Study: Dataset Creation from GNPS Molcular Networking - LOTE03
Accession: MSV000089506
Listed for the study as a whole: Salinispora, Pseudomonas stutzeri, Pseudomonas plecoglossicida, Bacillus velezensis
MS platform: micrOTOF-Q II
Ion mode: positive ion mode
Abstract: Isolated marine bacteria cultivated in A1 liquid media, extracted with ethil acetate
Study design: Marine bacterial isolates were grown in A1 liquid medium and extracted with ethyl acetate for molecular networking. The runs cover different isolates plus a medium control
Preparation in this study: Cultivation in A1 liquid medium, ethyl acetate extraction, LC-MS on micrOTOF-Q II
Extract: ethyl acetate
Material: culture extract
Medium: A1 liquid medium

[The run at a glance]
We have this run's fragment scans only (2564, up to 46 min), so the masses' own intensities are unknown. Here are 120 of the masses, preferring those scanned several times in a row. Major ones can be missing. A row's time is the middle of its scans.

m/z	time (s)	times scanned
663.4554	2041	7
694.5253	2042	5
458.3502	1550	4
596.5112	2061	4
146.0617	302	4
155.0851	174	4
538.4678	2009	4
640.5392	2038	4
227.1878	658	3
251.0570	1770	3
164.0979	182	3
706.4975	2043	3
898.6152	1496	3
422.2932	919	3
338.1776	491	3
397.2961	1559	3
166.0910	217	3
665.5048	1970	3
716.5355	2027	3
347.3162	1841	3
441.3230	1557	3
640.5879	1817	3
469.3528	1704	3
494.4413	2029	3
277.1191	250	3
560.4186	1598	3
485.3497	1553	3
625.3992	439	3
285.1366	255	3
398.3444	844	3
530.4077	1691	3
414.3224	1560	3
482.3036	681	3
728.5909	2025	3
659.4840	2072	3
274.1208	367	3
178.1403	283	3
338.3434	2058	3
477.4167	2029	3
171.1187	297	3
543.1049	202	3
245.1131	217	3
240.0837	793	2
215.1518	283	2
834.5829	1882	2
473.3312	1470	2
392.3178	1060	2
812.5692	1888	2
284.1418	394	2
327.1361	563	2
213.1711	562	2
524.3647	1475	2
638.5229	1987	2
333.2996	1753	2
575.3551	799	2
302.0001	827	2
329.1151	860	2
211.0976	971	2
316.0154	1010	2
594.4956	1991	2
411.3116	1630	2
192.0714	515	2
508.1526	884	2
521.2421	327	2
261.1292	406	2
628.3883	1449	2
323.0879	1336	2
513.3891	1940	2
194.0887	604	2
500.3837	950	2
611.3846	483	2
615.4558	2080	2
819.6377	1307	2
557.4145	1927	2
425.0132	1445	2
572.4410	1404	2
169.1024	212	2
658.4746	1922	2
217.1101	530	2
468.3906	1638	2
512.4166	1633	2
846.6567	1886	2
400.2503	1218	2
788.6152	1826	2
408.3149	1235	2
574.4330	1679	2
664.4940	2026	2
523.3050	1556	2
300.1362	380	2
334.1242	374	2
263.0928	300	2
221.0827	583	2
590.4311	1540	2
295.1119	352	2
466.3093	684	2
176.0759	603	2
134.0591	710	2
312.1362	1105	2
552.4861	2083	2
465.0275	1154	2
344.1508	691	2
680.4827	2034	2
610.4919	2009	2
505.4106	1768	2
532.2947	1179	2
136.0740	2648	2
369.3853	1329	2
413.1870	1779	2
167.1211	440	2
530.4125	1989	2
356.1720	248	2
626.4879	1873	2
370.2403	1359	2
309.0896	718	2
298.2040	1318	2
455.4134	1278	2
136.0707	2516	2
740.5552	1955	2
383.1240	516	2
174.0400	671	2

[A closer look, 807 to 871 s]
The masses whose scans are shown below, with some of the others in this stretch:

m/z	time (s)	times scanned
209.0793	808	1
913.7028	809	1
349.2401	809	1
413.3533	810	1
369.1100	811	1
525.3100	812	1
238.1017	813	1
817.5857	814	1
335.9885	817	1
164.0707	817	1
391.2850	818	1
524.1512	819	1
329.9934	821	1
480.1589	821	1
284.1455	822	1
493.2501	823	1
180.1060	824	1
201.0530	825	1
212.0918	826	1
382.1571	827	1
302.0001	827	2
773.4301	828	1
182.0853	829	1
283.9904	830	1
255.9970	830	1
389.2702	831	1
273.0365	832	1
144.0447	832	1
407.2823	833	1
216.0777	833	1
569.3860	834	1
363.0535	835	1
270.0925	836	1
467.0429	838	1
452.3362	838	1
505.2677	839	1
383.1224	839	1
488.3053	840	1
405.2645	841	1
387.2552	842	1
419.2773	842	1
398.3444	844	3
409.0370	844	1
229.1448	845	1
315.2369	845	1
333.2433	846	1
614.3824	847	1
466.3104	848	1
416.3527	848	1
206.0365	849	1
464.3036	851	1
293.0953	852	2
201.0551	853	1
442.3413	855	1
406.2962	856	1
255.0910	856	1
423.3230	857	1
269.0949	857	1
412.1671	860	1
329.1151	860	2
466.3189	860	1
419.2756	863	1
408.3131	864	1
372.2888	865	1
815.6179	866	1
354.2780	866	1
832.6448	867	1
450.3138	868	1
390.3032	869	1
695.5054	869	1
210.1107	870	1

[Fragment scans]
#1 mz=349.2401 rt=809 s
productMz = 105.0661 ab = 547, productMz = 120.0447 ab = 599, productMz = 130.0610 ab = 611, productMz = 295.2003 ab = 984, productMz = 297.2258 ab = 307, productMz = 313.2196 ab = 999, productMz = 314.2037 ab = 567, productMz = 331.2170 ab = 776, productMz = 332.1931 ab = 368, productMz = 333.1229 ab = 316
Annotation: Precursor loses H2O + NH3 to 314.2037, 2 H2O to 313.2196.

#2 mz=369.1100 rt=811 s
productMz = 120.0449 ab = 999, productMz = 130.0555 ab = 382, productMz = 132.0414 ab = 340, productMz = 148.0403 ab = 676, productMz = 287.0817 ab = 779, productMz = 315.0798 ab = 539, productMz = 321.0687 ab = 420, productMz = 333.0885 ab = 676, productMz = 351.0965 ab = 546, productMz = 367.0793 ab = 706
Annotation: C19H17N2O6+; most likely C19H16N2O6 as [M+H]+. No structure assigned.
Annotated peaks: m/z 120.0449 C7H6NO+; m/z 148.0403 C8H6NO2+; m/z 287.0817 C18H11N2O2+; m/z 315.0798 C19H11N2O3+ loss of 3 H2O; m/z 333.0885 C19H13N2O4+ loss of 2 H2O; m/z 351.0965 C19H15N2O5+ loss of H2O

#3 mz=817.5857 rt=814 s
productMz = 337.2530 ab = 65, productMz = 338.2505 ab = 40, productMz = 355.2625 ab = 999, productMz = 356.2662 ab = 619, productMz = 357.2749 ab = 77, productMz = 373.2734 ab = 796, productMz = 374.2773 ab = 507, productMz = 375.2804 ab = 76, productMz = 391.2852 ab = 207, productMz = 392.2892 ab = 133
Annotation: Composition C48H81O10+; not identified further. Class: Steroids and steroid derivatives.
Annotated peaks: m/z 337.2530 C24H33O+; m/z 355.2625 C24H35O2+; m/z 373.2734 C24H37O3+; m/z 391.2852 C24H39O4+

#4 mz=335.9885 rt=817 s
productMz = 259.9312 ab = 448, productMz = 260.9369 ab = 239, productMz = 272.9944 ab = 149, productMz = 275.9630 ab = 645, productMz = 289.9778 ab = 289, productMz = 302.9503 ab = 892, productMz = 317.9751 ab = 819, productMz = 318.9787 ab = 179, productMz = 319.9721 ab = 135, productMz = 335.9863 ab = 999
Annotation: Likely inorganic or metal-containing ion.

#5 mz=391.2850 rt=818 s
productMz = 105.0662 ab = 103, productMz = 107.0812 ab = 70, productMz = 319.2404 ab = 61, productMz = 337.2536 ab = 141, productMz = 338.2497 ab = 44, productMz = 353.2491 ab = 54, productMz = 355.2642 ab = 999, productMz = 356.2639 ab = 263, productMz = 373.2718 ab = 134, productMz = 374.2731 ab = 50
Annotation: Likely cholic acid, CC(CCC(=O)O)C1CCC2C3C(O)CC4CC(O)CCC4(C)C3CC(O)C12C or a close isomer (C24H40O5, [M+H-H2O]+). Class: Steroids and steroid derivatives.
Annotated peaks: m/z 319.2404 C24H31+; m/z 337.2536 C24H33O+ loss of 3 H2O; m/z 355.2642 C24H35O2+ loss of 2 H2O; m/z 373.2718 C24H37O3+ loss of H2O

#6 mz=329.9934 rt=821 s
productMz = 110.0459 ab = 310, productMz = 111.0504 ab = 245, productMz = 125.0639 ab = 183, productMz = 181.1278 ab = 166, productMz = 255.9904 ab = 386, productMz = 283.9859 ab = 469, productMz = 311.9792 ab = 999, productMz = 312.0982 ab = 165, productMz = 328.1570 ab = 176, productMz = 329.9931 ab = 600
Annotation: Tentative formulas, best first: C5H14KN3O7PS+, score 0.09. Precursor loses CH2O2 to 283.9859, C2H2O3 to 255.9904.

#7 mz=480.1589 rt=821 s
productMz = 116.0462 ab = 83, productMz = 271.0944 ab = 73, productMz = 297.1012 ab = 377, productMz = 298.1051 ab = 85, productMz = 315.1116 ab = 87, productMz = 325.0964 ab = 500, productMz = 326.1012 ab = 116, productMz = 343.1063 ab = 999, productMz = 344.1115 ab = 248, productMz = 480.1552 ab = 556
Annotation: Tentative formulas, best first: C21H26N3O10+, score 0.10.

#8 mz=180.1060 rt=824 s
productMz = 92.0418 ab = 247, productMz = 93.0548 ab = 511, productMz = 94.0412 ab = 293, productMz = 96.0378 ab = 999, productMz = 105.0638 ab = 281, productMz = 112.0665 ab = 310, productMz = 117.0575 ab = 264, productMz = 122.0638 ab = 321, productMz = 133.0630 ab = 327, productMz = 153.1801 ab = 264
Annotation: Not annotated.

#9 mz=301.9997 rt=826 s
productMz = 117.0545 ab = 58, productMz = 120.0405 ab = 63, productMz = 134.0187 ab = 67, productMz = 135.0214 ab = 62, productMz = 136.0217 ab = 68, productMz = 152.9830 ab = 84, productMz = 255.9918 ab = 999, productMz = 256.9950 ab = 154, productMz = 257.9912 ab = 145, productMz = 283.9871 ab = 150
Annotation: Precursor loses H2O to 283.9871, CH2O2 to 255.9918.

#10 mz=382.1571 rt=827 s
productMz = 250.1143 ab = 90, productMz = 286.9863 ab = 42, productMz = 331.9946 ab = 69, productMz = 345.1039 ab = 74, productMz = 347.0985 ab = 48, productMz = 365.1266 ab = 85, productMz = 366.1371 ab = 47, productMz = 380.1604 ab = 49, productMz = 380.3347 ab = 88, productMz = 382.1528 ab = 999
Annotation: Composition C16H24N5O4S+; not identified further. A better scan would help confirm this.

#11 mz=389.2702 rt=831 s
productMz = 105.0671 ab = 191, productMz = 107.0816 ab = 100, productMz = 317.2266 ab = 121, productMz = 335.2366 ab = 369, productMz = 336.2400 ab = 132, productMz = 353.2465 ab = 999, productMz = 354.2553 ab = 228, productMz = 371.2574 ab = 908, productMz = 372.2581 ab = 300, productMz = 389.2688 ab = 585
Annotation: C24H37O4+; most likely C24H36O4 as [M+H]+. No structure assigned.
Annotated peaks: m/z 317.2266 C24H29+; m/z 335.2366 C24H31O+ loss of 3 H2O; m/z 353.2465 C24H33O2+ loss of 2 H2O; m/z 371.2574 C24H35O3+ loss of H2O; m/z 389.2688 C24H37O4+ (precursor)

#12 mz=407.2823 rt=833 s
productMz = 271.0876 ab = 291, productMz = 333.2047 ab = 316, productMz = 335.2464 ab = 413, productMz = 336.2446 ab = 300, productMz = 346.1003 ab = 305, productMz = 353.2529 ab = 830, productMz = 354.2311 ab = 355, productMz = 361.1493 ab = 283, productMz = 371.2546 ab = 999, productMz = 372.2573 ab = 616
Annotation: Ion formula probably C24H39O5+. Much of the strong signal is not assigned to this ion.

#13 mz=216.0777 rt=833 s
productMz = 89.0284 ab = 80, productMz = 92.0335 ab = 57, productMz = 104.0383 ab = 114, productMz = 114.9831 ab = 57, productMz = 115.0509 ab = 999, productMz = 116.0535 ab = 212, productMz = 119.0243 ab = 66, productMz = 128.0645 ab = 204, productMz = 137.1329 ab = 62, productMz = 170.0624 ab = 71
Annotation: Tentative formulas, best first: C11H10N3O2+, score 0.24.

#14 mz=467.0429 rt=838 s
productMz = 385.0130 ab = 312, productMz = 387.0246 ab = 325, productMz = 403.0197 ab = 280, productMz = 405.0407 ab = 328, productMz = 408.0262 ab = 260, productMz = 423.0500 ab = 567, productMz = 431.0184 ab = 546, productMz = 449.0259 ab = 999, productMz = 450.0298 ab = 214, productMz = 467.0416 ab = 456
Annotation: Precursor loses 2 H2O to 431.0184, CO2 to 423.0500.

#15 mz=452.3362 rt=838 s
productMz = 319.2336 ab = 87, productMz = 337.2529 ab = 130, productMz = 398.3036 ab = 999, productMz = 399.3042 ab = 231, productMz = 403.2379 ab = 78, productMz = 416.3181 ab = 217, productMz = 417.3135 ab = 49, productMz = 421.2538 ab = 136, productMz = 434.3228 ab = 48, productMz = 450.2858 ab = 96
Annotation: C26H46NO5+; most likely C26H45NO5 as [M+H]+. No structure assigned. Class: Steroids and steroid derivatives.
Annotated peaks: m/z 337.2529 C24H33O+; m/z 398.3036 C26H40NO2+ loss of 3 H2O; m/z 416.3181 C26H42NO3+ loss of 2 H2O; m/z 434.3228 C26H44NO4+ loss of H2O

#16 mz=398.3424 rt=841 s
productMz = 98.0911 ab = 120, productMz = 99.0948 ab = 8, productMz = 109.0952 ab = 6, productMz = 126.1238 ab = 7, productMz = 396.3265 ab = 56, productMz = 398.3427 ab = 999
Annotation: Composition C27H44NO+; not identified further. A better scan would help confirm this.

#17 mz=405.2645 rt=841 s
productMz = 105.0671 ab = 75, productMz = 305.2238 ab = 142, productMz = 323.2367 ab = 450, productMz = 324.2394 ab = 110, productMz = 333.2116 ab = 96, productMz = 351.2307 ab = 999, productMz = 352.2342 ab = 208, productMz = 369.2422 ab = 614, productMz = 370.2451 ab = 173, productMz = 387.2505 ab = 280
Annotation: 3a-7,12-diketo-cholanic-acid, C24H36O5, [M+H]+, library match (level 2). SMILES CC12C(=O)CC3C(C(=O)CC4CC(O)CCC43C)C1CCC2C(C)CCC(=O)O.
Annotated peaks: m/z 305.2238 C23H29+; m/z 323.2367 C23H31O+; m/z 351.2307 C24H31O2+ loss of 3 H2O; m/z 369.2422 C24H33O3+ loss of 2 H2O; m/z 387.2505 C24H35O4+ loss of H2O

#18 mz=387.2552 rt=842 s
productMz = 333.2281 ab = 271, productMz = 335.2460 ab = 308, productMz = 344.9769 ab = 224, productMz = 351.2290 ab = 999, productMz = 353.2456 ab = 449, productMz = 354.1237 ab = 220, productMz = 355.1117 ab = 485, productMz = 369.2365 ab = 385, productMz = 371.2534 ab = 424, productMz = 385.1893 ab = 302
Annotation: Ion formula probably C24H35O4+.

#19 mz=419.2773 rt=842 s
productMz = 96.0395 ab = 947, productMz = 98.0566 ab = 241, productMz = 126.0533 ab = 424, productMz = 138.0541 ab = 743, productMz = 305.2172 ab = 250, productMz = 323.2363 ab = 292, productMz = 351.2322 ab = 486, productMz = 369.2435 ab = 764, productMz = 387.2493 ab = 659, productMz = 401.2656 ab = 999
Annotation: Ion formula probably C27H40KO+. This ion alone may not settle the call. Much of the strong signal is not assigned to this ion.

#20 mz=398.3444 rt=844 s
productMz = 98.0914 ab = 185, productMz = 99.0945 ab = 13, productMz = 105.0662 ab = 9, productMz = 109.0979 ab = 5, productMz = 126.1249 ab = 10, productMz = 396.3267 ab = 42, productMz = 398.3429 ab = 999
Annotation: Composition C27H44NO+; not identified further.

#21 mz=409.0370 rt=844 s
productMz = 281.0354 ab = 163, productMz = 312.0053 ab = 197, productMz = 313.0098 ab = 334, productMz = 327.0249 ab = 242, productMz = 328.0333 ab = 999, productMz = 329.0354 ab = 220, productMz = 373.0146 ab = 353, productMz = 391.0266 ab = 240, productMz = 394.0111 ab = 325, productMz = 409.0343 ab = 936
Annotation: Tentative formulas, best first: C16H13N2O9S+, score 0.21. Precursor loses H2O to 391.0266, 2 H2O to 373.0146.

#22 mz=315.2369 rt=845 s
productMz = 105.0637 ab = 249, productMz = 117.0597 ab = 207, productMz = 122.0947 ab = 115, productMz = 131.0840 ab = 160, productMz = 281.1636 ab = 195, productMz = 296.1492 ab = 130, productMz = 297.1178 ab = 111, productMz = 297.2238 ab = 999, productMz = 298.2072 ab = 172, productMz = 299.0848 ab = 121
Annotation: Precursor loses H2O to 297.2238.

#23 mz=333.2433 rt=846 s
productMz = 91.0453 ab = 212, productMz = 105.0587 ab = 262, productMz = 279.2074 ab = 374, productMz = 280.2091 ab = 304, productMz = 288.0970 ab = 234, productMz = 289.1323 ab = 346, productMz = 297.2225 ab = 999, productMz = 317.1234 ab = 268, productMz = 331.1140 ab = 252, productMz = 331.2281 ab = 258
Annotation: Ion formula probably C21H33O3+. Much of the strong signal is not assigned to this ion.

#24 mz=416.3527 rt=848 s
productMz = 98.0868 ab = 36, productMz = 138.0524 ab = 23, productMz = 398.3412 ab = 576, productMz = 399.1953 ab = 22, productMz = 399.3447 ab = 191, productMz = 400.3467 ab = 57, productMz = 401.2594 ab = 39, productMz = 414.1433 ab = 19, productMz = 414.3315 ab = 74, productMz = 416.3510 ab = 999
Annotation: Ion formula probably C27H46NO2+.
Annotated peaks: m/z 398.3412 C27H44NO+ loss of H2O; m/z 416.3510 C27H46NO2+ (precursor)

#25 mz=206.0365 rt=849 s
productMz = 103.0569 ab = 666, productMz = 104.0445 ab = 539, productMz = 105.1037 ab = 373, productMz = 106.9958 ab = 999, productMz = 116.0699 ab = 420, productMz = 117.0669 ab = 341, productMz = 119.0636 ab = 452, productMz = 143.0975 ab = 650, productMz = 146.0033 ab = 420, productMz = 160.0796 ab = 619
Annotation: No annotation.

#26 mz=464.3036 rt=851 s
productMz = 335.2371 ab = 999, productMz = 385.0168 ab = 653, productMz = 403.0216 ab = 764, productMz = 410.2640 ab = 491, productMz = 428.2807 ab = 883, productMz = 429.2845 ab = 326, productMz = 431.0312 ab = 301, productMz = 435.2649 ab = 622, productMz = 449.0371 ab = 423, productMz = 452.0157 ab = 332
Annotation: Ion formula probably C26H42NO6+.

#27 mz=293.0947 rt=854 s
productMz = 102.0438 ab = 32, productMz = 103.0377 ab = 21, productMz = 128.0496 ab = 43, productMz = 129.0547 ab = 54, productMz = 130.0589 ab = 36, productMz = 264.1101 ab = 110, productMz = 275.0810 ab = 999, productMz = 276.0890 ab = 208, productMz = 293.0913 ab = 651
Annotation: C17H13N2O3+; most likely C17H12N2O3 as [M+H]+. No structure assigned.
Annotated peaks: m/z 128.0496 C9H6N+ loss of C8H7NO3; m/z 275.0810 C17H11N2O2+ loss of H2O; m/z 293.0913 C17H13N2O3+ (precursor)

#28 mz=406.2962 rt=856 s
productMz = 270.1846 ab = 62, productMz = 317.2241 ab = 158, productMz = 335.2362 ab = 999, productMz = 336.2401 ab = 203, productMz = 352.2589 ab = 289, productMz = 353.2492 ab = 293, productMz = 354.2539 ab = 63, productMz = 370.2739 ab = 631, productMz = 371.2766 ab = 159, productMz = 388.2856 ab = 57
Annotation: Ion formula probably C24H40NO4+.
Annotated peaks: m/z 317.2241 C24H29+; m/z 335.2362 C24H31O+; m/z 353.2492 C24H33O2+ loss of 2 H2O + NH3; m/z 370.2739 C24H36NO2+ loss of 2 H2O; m/z 388.2856 C24H38NO3+ loss of H2O

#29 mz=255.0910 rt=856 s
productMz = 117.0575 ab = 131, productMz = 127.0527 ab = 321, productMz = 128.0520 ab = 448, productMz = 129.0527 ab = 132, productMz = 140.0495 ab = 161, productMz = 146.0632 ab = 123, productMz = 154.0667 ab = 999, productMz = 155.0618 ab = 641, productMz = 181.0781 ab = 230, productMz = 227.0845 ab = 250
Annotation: Likely calcium adduct ion: CaC9H17N3O3+.

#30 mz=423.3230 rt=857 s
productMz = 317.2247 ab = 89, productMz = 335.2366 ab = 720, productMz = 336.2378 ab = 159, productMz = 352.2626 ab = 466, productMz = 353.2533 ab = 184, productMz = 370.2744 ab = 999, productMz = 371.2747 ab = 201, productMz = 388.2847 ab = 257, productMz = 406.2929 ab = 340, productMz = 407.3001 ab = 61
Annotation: Ion formula probably C24H43N2O4+. Class: Steroids and steroid derivatives.
Annotated peaks: m/z 335.2366 C19H31N2O3+ loss of C5H12O; m/z 352.2626 C24H34NO+; m/z 370.2744 C24H36NO2+ loss of 2 H2O + NH3; m/z 388.2847 C24H38NO3+ loss of H2O + NH3; m/z 406.2929 C24H40NO4+ loss of NH3

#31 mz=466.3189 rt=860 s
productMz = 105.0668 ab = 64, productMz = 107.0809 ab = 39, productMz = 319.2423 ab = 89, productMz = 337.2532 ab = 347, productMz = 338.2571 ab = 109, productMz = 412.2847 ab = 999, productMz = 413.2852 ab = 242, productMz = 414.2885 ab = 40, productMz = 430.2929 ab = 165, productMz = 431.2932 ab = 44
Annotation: Tentative: glycocholic acid (C26H43NO6, [M+H]+), N(CC(=O)O)C(=O)CCC(C)C1CCC2C3C(O)CC4CC(O)CCC4(C)C3CC(O)C12C, or a close isomer.
Annotated peaks: m/z 319.2423 C24H31+; m/z 337.2532 C24H33O+; m/z 412.2847 C26H38NO3+ loss of 3 H2O; m/z 430.2929 C26H40NO4+ loss of 2 H2O

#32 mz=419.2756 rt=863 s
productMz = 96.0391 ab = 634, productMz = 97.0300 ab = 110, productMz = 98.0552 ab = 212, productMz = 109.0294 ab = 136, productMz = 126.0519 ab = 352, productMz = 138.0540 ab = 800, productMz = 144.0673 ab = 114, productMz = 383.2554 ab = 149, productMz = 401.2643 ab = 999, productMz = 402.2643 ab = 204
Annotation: Precursor loses H2O to 401.2643, 2 H2O to 383.2554. Low-mass fragments fit 97.0300 C5H5O2+.

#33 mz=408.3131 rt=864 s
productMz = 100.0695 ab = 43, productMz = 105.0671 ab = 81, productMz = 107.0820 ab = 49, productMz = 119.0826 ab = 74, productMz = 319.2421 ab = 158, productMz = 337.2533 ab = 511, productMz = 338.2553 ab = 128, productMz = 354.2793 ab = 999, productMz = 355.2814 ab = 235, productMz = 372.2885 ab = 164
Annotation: C24H42NO4+; most likely C24H41NO4 as [M+H]+. No structure assigned.
Chance of each structure for C24H41NO4 [M+H]+: CC(CCC(N)=O)C1CCC2C3C(O)CC4CC(O)CCC4(C)C3CC(O)C12C, p=0.17; CC(CCC(N)=O)C1CCC2C3C(O)C(O)C4CC(O)CCC4(C)C3CCC12C (in silico), p=0.03; none of these, p=0.80
Annotated peaks: m/z 319.2421 C24H31+; m/z 337.2533 C24H33O+; m/z 354.2793 C24H36NO+ loss of 3 H2O; m/z 372.2885 C24H38NO2+ loss of 2 H2O

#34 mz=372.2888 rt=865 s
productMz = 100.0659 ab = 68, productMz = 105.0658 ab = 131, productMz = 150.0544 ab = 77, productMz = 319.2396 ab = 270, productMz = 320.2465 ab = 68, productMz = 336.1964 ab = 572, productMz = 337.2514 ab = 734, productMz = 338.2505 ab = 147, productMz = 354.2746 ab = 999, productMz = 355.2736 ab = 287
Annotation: Ion formula probably C24H38NO2+. A better scan would help confirm this.

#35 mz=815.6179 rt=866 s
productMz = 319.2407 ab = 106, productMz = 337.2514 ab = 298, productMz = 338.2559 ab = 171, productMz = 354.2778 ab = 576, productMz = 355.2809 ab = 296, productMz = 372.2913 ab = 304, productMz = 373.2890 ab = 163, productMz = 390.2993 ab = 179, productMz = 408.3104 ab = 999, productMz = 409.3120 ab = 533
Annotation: Appears at about the same time as scan 33, and together they fit one molecule, C24H41NO4, as [M+H]+ there and [2M+H]+ here. The ion is then C48H83N2O8+.
Annotated peaks: m/z 338.2559 C16H36NO6+; m/z 354.2778 C24H36NO+; m/z 372.2913 C24H38NO2+; m/z 390.2993 C24H40NO3+; m/z 408.3104 C24H42NO4+; m/z 409.3120 C28H41O2+

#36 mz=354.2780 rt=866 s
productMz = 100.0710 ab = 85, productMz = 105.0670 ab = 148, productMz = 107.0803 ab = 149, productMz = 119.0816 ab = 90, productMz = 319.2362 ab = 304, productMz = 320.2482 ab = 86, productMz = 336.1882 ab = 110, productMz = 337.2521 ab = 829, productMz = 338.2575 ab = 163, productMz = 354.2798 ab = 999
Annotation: Ion formula probably C24H36NO+. This ion alone may not settle the call.

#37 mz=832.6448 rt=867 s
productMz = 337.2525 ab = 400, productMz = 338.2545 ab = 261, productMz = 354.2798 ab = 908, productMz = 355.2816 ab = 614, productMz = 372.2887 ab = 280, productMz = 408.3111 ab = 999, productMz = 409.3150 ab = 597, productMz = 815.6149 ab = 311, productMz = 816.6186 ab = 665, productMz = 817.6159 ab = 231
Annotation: Elutes with scan 33, and together they fit one molecule, C24H41NO4, as [M+H]+ there and [2M+NH4]+ here. That would make the ion C48H86N3O8+.
Annotated peaks: m/z 337.2525 C24H33O+; m/z 338.2545 C16H36NO6+; m/z 354.2798 C24H36NO+; m/z 355.2816 C21H39O4+; m/z 409.3150 C21H45O7+; m/z 815.6149 C48H83N2O8+ loss of NH3; m/z 816.6186 C47H82N3O8+ loss of CH4

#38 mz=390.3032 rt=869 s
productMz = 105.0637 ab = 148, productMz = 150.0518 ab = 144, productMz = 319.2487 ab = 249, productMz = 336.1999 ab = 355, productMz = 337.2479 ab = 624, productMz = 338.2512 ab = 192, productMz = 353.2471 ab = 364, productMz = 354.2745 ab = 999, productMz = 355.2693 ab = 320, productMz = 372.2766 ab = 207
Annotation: Ion formula probably C24H40NO3+. Much of the strong signal is not assigned to this ion.

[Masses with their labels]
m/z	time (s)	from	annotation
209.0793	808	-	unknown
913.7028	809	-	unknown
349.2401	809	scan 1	unknown
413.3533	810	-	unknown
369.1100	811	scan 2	probably C19H16N2O6 [M+H]+
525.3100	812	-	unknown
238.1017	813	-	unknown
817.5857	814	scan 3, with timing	probably [2M+H]+ of the molecule that gives 391.2850 (likely cholic acid or an isomer)
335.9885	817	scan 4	probably an inorganic or metal-containing ion
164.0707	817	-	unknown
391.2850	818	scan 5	likely cholic acid or an isomer, C24H40O5 [M+H-H2O]+
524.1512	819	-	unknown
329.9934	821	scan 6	unknown
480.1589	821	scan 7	unknown
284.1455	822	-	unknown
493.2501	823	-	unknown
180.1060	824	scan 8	unknown
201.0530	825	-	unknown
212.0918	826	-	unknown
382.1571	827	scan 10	probably C16H24N5O4S+
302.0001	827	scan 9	unknown
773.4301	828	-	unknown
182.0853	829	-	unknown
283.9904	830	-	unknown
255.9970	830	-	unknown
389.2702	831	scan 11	probably C24H36O4 [M+H]+
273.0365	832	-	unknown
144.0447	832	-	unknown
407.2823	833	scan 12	tentatively C24H39O5+ (the spectrum may be mixed)
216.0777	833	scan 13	unknown
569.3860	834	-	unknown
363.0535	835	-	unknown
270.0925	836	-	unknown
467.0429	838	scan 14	unknown
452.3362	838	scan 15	probably C26H45NO5 [M+H]+
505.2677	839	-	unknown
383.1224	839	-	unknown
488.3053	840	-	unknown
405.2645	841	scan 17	putatively 3a-7,12-diketo-cholanic-acid, C24H36O5 [M+H]+
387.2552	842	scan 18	tentatively C24H35O4+
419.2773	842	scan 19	tentatively C27H40KO+ (the spectrum may be mixed)
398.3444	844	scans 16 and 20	probably C27H44NO+
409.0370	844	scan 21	unknown
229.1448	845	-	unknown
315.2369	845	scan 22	unknown
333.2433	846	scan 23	tentatively C21H33O3+ (the spectrum may be mixed)
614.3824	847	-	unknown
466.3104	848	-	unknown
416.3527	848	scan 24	tentatively C27H46NO2+
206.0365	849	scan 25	unknown
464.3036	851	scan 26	tentatively C26H42NO6+
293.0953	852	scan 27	probably C17H12N2O3 [M+H]+
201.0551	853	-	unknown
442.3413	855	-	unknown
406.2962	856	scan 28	tentatively C24H40NO4+
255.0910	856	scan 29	probably a calcium adduct ion
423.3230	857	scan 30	tentatively C24H43N2O4+
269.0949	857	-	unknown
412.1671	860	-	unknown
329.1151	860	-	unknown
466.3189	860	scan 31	tentatively glycocholic acid or an isomer, C26H43NO6 [M+H]+
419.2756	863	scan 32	unknown
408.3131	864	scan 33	probably C24H41NO4 [M+H]+
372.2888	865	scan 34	tentatively C24H38NO2+
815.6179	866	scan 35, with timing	probably [2M+H]+ of the molecule that gives 408.3131 (C24H41NO4)
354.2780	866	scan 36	tentatively C24H36NO+
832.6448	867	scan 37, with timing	probably [2M+NH4]+ of the molecule that gives 408.3131 (C24H41NO4)
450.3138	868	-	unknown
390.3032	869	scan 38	tentatively C24H40NO3+ (the spectrum may be mixed)
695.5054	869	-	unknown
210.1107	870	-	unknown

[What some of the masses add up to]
- At 818 s, 2 masses probably come from one molecule, likely cholic acid or an isomer (C24H40O5): 391.2850 [M+H-H2O]+ and 817.5857 [2M+H]+.
- At 864 s, 3 masses probably come from one molecule, C24H41NO4: 408.3131 [M+H]+, 815.6179 [2M+H]+ and 832.6448 [2M+NH4]+.